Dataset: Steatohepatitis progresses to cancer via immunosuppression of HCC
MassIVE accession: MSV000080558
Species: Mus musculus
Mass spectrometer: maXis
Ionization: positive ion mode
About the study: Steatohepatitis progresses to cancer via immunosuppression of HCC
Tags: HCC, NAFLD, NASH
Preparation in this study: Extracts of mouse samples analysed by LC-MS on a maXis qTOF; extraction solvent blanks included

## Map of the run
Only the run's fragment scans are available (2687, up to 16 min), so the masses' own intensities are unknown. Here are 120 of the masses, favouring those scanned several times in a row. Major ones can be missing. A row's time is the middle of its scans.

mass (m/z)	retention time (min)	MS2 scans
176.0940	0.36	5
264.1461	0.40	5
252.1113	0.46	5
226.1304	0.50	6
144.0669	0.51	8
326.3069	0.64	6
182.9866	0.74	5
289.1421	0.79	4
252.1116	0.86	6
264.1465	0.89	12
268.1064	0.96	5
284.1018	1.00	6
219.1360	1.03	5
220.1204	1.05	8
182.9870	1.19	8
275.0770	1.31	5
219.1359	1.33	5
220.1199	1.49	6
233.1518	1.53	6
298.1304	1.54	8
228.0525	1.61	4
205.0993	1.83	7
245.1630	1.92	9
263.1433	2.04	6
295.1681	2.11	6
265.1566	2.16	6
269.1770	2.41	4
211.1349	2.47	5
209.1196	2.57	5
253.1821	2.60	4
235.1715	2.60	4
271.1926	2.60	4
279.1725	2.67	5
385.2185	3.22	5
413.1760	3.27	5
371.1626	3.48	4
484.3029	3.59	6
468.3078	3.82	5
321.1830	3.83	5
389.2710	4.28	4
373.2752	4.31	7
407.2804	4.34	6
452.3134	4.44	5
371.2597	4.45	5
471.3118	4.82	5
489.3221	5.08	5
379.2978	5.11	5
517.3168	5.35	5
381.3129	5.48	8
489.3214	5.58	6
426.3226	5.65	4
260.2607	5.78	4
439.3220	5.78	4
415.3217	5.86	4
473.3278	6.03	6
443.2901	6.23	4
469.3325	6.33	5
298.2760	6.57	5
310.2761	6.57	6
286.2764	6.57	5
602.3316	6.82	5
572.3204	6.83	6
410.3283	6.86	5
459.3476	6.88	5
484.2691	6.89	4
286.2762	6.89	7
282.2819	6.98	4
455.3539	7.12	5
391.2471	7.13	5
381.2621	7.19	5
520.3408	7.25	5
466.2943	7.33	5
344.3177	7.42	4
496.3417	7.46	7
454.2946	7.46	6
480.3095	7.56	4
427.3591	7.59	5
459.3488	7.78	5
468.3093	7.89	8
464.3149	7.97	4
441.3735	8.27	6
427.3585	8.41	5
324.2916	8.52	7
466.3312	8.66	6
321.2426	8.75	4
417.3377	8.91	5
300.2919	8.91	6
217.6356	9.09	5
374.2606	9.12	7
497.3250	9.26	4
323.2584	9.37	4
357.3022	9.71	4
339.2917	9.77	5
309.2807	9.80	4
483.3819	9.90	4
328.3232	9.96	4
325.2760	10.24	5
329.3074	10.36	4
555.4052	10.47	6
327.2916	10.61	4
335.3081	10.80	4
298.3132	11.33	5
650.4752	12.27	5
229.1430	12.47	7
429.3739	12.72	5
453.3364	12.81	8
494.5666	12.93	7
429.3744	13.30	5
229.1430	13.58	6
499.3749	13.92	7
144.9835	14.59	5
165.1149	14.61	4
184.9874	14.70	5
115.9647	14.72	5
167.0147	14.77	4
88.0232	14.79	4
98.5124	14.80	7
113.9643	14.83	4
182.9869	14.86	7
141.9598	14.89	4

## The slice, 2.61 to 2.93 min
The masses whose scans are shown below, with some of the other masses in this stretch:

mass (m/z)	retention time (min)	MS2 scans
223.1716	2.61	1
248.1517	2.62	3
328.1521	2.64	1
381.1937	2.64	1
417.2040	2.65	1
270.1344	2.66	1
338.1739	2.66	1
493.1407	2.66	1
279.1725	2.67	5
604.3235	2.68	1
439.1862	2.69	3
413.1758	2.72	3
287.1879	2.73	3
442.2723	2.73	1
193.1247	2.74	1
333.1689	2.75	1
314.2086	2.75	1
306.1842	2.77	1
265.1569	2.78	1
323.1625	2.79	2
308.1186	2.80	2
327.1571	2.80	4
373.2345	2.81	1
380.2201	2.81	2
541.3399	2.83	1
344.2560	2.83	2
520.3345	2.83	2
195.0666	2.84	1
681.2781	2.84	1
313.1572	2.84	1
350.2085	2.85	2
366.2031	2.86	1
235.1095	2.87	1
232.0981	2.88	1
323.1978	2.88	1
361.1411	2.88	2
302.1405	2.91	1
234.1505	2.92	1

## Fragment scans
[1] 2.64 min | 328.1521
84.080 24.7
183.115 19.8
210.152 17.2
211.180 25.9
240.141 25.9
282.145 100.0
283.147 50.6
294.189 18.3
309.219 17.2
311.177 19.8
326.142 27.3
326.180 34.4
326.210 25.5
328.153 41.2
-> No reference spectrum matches. No formula scored well. Losses from the precursor: CH2O2 to 282.145. Fragments with one fitting formula: 84.080 C5H10N+. Possible markers: 84.080 (lysine or pipecolate immonium).

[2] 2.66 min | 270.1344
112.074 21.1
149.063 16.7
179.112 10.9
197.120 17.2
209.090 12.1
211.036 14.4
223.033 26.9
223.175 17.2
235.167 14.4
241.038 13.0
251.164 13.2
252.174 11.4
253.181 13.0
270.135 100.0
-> Ion formula probably C11H21NNaO5+. This ion alone may not settle the call.

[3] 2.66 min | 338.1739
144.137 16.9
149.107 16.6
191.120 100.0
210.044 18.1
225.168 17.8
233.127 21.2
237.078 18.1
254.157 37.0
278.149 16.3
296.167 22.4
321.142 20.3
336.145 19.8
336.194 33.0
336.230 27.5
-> Ion formula probably C16H24N3O5+. A better scan would help confirm this.

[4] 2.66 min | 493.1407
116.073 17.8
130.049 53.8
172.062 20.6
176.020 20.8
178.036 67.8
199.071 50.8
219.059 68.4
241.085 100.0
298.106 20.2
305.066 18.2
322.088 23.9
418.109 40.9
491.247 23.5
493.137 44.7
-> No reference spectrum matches. No formula scored well. Losses from the precursor: C2H5NO2 to 418.109.

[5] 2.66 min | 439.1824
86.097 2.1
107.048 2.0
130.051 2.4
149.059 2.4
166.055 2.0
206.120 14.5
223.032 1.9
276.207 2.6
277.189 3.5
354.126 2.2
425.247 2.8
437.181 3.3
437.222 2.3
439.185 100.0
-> C22H28N2NaO6+; most likely C22H28N2O6 as [M+Na]+. No structure assigned. This ion alone may not settle the call.
Peak assignments:
- m/z 86.097 C5H12N+
- m/z 130.051 C5H8NO3+
- m/z 206.120 C12H16NO2+
- m/z 223.032 C7H8N2NaO5+
- m/z 439.185 C22H28N2NaO6+ precursor

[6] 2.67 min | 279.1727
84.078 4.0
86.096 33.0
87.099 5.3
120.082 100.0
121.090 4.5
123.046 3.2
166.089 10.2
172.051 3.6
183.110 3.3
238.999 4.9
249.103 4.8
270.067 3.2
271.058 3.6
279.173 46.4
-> Tentatively H-Leu-Phe-OH, CC(C)CC(N)C(=O)NC(Cc1ccccc1)C(=O)O or a related isomer (C15H22N2O3, [M+H]+). Class: Carboxylic acids and derivatives.
Structure candidates for C15H22N2O3 [M+H]+, most likely first:
- H-Leu-Phe-OH, CC(C)CC(N)C(=O)NC(Cc1ccccc1)C(=O)O: 0.21
- H-Ile-Phe, CCC(C)C(N)C(=O)NC(Cc1ccccc1)C(=O)O: 0.03
- something else: 0.76
Peak assignments:
- m/z 86.096 C5H12N+
- m/z 120.082 C8H10N+
- m/z 279.173 C15H23N2O3+ precursor

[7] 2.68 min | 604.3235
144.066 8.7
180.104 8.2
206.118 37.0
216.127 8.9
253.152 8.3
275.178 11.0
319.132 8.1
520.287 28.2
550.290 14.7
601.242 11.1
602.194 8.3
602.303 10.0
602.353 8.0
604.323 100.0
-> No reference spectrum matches. No formula scored well. Losses from the precursor: 3 H2O to 550.290. Fragments with one fitting formula: 144.066 C6H10NO3+.

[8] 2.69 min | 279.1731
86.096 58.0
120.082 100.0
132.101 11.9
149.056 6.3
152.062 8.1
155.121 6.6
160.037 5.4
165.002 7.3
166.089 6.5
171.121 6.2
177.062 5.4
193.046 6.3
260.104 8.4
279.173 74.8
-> Ion formula probably C15H23N2O3+. Class: Carboxylic acids and derivatives.
Peak assignments:
- m/z 86.096 C5H12N+
- m/z 120.082 C8H10N+
- m/z 132.101 C6H14NO2+
- m/z 279.173 C15H23N2O3+ precursor

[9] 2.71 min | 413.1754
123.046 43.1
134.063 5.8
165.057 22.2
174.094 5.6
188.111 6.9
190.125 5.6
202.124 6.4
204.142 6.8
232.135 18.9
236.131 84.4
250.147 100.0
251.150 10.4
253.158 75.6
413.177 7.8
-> Ion formula probably C19H29N2O6S+.
Peak assignments:
- m/z 123.046 C7H7O2+
- m/z 134.063 C5H12NOS+
- m/z 165.057 C6H13O3S+
- m/z 174.094 C11H12NO+
- m/z 188.111 C9H18NOS+
- m/z 190.125 C9H20NOS+
- m/z 202.124 C13H16NO+
- m/z 204.142 C10H22NOS+
- m/z 232.135 C14H18NO2+
- m/z 413.177 C19H29N2O6S+ precursor

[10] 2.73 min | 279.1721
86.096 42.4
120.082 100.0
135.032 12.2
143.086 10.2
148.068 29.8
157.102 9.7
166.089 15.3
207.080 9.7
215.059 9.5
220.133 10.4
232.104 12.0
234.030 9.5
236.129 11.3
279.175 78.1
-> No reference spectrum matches. Tentative formulas, best first: C15H23N2O3+, score 0.68. If right, neutral C15H22N2O3, [M+H]+. If C15H23N2O3+: peaks explained: 236.129 C13H18NO3+, 220.133 C13H18NO2+, 157.102 C12H13+, 143.086 C11H11+, 120.082 C8H10N+, 86.096 C5H12N+.

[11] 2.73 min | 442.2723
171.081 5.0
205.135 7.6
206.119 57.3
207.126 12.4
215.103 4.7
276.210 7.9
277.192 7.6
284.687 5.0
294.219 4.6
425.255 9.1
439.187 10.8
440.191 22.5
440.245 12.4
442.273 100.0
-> C25H36N3O4+; most likely C25H35N3O4 as [M+H]+. No structure assigned. Class: Phenols. A better scan would help confirm this.
Structure candidates for C25H35N3O4 [M+H]+, most likely first:
- NCCCCN(CCCNC(=O)CCc1ccc(O)cc1)C(=O)CCc1ccc(O)cc1 (in silico): 0.10
- O=C(CCc1ccc(O)cc1)NCCCCNCCCNC(=O)CCc1ccc(O)cc1 (in silico): 0.04
- something else: 0.86
Peak assignments:
- m/z 171.081 C12H11O+
- m/z 205.135 C12H17N2O+
- m/z 206.119 C12H16NO2+
- m/z 215.103 C9H15N2O4+
- m/z 277.192 C16H25N2O2+
- m/z 294.219 C16H28N3O2+
- m/z 442.273 C25H36N3O4+ precursor

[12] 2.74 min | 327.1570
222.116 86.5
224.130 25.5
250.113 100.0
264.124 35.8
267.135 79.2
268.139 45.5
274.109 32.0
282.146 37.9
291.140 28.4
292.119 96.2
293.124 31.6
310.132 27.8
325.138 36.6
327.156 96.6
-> Composition C15H23N2O6+; not identified further. A better scan would help confirm this.

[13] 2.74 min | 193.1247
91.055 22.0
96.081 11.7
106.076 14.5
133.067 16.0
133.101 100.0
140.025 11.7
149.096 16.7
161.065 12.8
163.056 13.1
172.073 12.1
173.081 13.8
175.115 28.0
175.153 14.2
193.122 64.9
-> C12H17O2+; most likely C12H16O2 as [M+H]+. No structure assigned. A better scan would help confirm this.
Structure candidates for C12H16O2 [M+H]+, most likely first:
- Dimethylbenzylcarbinyl acetate, CC(=O)OC(C)(C)Cc1ccccc1: 0.20
- CC(=O)OC1CC2CC1C1CC=CC21: 0.05
- 8-tricyclo[5.2.1.02,6]dec-4-enyl acetate, CC(=O)OC1CC2CC1C1C=CCC21: 0.03
- something else: 0.72
Peak assignments:
- m/z 91.055 C7H7+
- m/z 133.067 C9H9O+ (loss of C3H8O)
- m/z 133.101 C10H13+ (loss of C2H4O2)
- m/z 149.096 C10H13O+ (loss of C2H4O)
- m/z 193.122 C12H17O2+ precursor

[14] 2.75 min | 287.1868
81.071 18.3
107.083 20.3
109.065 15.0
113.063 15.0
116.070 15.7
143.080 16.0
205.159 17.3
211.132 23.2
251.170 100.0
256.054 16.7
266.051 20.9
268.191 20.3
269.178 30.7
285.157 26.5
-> Composition C15H27O5+; not identified further. A better scan would help confirm this. Some main peaks are unassigned, so the spectrum may be mixed.

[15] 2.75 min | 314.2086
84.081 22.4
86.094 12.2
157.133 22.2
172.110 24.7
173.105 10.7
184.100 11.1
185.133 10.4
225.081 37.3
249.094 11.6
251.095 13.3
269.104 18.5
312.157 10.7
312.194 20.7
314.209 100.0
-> Ion formula probably C15H28N3O4+. This ion alone may not settle the call.

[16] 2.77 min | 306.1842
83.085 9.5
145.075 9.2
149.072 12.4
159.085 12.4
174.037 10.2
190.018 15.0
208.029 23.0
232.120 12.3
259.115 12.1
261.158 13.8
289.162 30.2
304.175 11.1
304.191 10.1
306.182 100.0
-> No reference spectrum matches. No formula scored well. Fragments with one fitting formula: 83.085 C6H11+.

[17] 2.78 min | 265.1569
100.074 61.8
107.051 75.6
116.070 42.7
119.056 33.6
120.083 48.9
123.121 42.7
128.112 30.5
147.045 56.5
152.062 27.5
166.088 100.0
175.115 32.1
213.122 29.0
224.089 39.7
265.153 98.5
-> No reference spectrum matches. No formula scored well. Fragments with one fitting formula: 116.070 C5H10NO2+.

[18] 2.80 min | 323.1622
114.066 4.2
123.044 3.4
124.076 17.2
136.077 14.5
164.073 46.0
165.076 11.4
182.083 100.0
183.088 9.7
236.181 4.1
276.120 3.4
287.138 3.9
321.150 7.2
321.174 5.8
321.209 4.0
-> Ion formula probably C16H23N2O5+.
Peak assignments:
- m/z 124.076 C7H10NO+
- m/z 136.077 C8H10NO+
- m/z 164.073 C9H10NO2+
- m/z 182.083 C9H12NO3+

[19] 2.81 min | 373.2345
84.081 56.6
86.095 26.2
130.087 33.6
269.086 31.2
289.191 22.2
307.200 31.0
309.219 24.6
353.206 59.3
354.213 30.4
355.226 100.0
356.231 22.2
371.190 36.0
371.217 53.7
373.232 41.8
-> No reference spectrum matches. Tentative formulas, best first: C18H33N2O6+, score 0.66. If right, neutral C18H32N2O6, [M+H]+. If C18H33N2O6+: fragments: 355.226 C18H31N2O5+, 309.219 C17H29N2O3+, 289.191 C17H25N2O2+, 130.087 C6H12NO2+, 86.095 C5H12N+, 84.081 C5H10N+. Losses from the precursor: H2O to 355.226, CH2O2 + H2O to 309.219.

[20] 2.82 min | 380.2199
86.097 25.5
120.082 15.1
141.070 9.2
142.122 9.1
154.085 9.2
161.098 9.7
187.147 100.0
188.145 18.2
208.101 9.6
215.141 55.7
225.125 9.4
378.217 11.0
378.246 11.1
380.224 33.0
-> Ion formula probably C19H30N3O5+. A better scan would help confirm this.

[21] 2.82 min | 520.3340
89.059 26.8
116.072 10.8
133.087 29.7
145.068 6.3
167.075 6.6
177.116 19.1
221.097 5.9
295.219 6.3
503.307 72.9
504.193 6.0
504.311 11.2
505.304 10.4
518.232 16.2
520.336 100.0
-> Ion formula probably C22H50NO12+.
Peak assignments:
- m/z 89.059 C4H9O2+
- m/z 133.087 C6H13O3+
- m/z 221.097 C16H13O+
- m/z 503.307 C22H47O12+ (loss of NH3)
- m/z 520.336 C22H50NO12+ precursor

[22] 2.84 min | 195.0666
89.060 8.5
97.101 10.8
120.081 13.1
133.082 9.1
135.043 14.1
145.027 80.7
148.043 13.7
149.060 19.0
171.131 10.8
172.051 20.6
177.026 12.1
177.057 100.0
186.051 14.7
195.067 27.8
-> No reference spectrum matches. No formula scored well. Losses from the precursor: H2O to 177.057, CH2O2 to 149.060. Fragments with one fitting formula: 89.060 C4H9O2+.

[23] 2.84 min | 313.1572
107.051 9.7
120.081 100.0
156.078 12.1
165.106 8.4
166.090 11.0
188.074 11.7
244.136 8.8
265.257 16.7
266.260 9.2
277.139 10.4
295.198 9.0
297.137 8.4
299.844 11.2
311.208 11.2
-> C18H21N2O3+; most likely C18H20N2O3 as [M+H]+. No structure assigned. A better scan would help confirm this.
Structure candidates for C18H20N2O3 [M+H]+, most likely first:
- Phe-Phe, NC(Cc1ccccc1)C(=O)NC(Cc1ccccc1)C(=O)O: 0.32
- something else: 0.68
Peak assignments:
- m/z 107.051 C7H7O+
- m/z 120.081 C8H10N+
- m/z 244.136 C15H18NO2+ (loss of C3H3NO)

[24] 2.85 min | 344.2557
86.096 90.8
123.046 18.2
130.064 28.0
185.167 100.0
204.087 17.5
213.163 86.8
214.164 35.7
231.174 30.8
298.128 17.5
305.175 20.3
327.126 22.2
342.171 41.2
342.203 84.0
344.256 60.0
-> Composition C17H34N3O4+; not identified further. A better scan would help confirm this.

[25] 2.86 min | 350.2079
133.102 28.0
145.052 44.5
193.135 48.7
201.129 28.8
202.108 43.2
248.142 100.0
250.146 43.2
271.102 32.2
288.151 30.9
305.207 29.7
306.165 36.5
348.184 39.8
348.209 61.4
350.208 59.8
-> Composition C18H28N3O4+; not identified further. A better scan would help confirm this.

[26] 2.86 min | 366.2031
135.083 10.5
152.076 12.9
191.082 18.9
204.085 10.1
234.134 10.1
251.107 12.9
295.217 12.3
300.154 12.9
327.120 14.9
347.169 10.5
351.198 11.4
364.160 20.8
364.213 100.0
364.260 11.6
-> Ion formula probably C18H28N3O5+. A better scan would help confirm this. Some main peaks are unassigned, so the spectrum may be mixed.

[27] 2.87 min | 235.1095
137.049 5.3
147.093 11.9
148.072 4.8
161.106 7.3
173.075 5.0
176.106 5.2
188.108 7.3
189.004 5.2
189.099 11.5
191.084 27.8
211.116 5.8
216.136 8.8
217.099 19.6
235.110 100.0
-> Ion formula probably C12H15N2O3+.

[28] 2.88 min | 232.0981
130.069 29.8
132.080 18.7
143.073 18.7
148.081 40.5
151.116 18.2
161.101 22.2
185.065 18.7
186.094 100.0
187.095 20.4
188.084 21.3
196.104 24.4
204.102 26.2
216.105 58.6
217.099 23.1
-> Composition C13H14NO3+; not identified further. A better scan would help confirm this. Some main peaks are unassigned, so the spectrum may be mixed.

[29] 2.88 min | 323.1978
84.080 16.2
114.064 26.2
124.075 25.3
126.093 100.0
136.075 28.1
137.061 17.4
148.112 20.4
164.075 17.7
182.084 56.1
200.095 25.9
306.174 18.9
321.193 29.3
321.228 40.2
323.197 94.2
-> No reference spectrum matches. No formula scored well. Fragments with one fitting formula: 126.093 C7H12NO+, 84.080 C5H10N+. Possible markers: 84.080 (lysine or pipecolate immonium).

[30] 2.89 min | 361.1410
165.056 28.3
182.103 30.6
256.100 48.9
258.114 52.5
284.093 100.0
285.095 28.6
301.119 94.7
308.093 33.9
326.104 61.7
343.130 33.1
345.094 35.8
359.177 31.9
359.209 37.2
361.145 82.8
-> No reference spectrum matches. No formula scored well. Losses from the precursor: H2O to 343.130, H2O + NH3 to 326.104, C2H4O2 to 301.119.

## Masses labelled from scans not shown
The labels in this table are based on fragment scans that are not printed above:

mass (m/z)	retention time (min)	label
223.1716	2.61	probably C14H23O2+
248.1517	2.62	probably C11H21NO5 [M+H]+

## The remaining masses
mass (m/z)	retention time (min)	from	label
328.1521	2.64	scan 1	no label
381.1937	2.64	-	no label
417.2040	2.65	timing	probably [M+H]+ of the molecule that gives 439.1862 (C22H28N2O6)
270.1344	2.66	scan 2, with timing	probably [M+Na]+ of the molecule that gives 248.1517 (C11H21NO5)
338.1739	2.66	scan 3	tentatively C16H24N3O5+
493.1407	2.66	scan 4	no label
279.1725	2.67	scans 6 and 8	tentatively H-Leu-Phe-OH or an isomer, C15H22N2O3 [M+H]+
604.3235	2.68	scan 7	no label
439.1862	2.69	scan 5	probably C22H28N2O6 [M+Na]+
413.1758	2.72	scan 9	tentatively C19H29N2O6S+
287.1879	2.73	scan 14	probably C15H27O5+ (the spectrum may be mixed)
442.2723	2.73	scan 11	probably C25H35N3O4 [M+H]+
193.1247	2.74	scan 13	probably C12H16O2 [M+H]+
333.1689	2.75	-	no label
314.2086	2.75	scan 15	tentatively C15H28N3O4+
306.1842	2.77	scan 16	no label
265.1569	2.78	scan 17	no label
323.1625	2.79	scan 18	tentatively C16H23N2O5+
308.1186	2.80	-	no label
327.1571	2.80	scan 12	probably C15H23N2O6+
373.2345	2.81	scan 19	no label
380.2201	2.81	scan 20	tentatively C19H30N3O5+
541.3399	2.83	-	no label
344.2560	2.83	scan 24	probably C17H34N3O4+
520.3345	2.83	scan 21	tentatively C22H50NO12+
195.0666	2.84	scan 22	no label
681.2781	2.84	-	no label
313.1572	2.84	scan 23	probably C18H20N2O3 [M+H]+
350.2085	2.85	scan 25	probably C18H28N3O4+
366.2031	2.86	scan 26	tentatively C18H28N3O5+ (the spectrum may be mixed)
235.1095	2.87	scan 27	tentatively C12H15N2O3+
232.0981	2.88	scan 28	probably C13H14NO3+ (the spectrum may be mixed)
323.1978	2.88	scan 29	no label
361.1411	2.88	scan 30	no label
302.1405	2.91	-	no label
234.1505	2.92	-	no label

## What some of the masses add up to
- At 2.62 min, 2 masses probably come from one molecule, C11H21NO5: 248.1517 [M+H]+ and 270.1344 [M+Na]+.
- At 2.69 min, 2 masses probably come from one molecule, C22H28N2O6: 439.1862 [M+Na]+ and 417.2040 [M+H]+.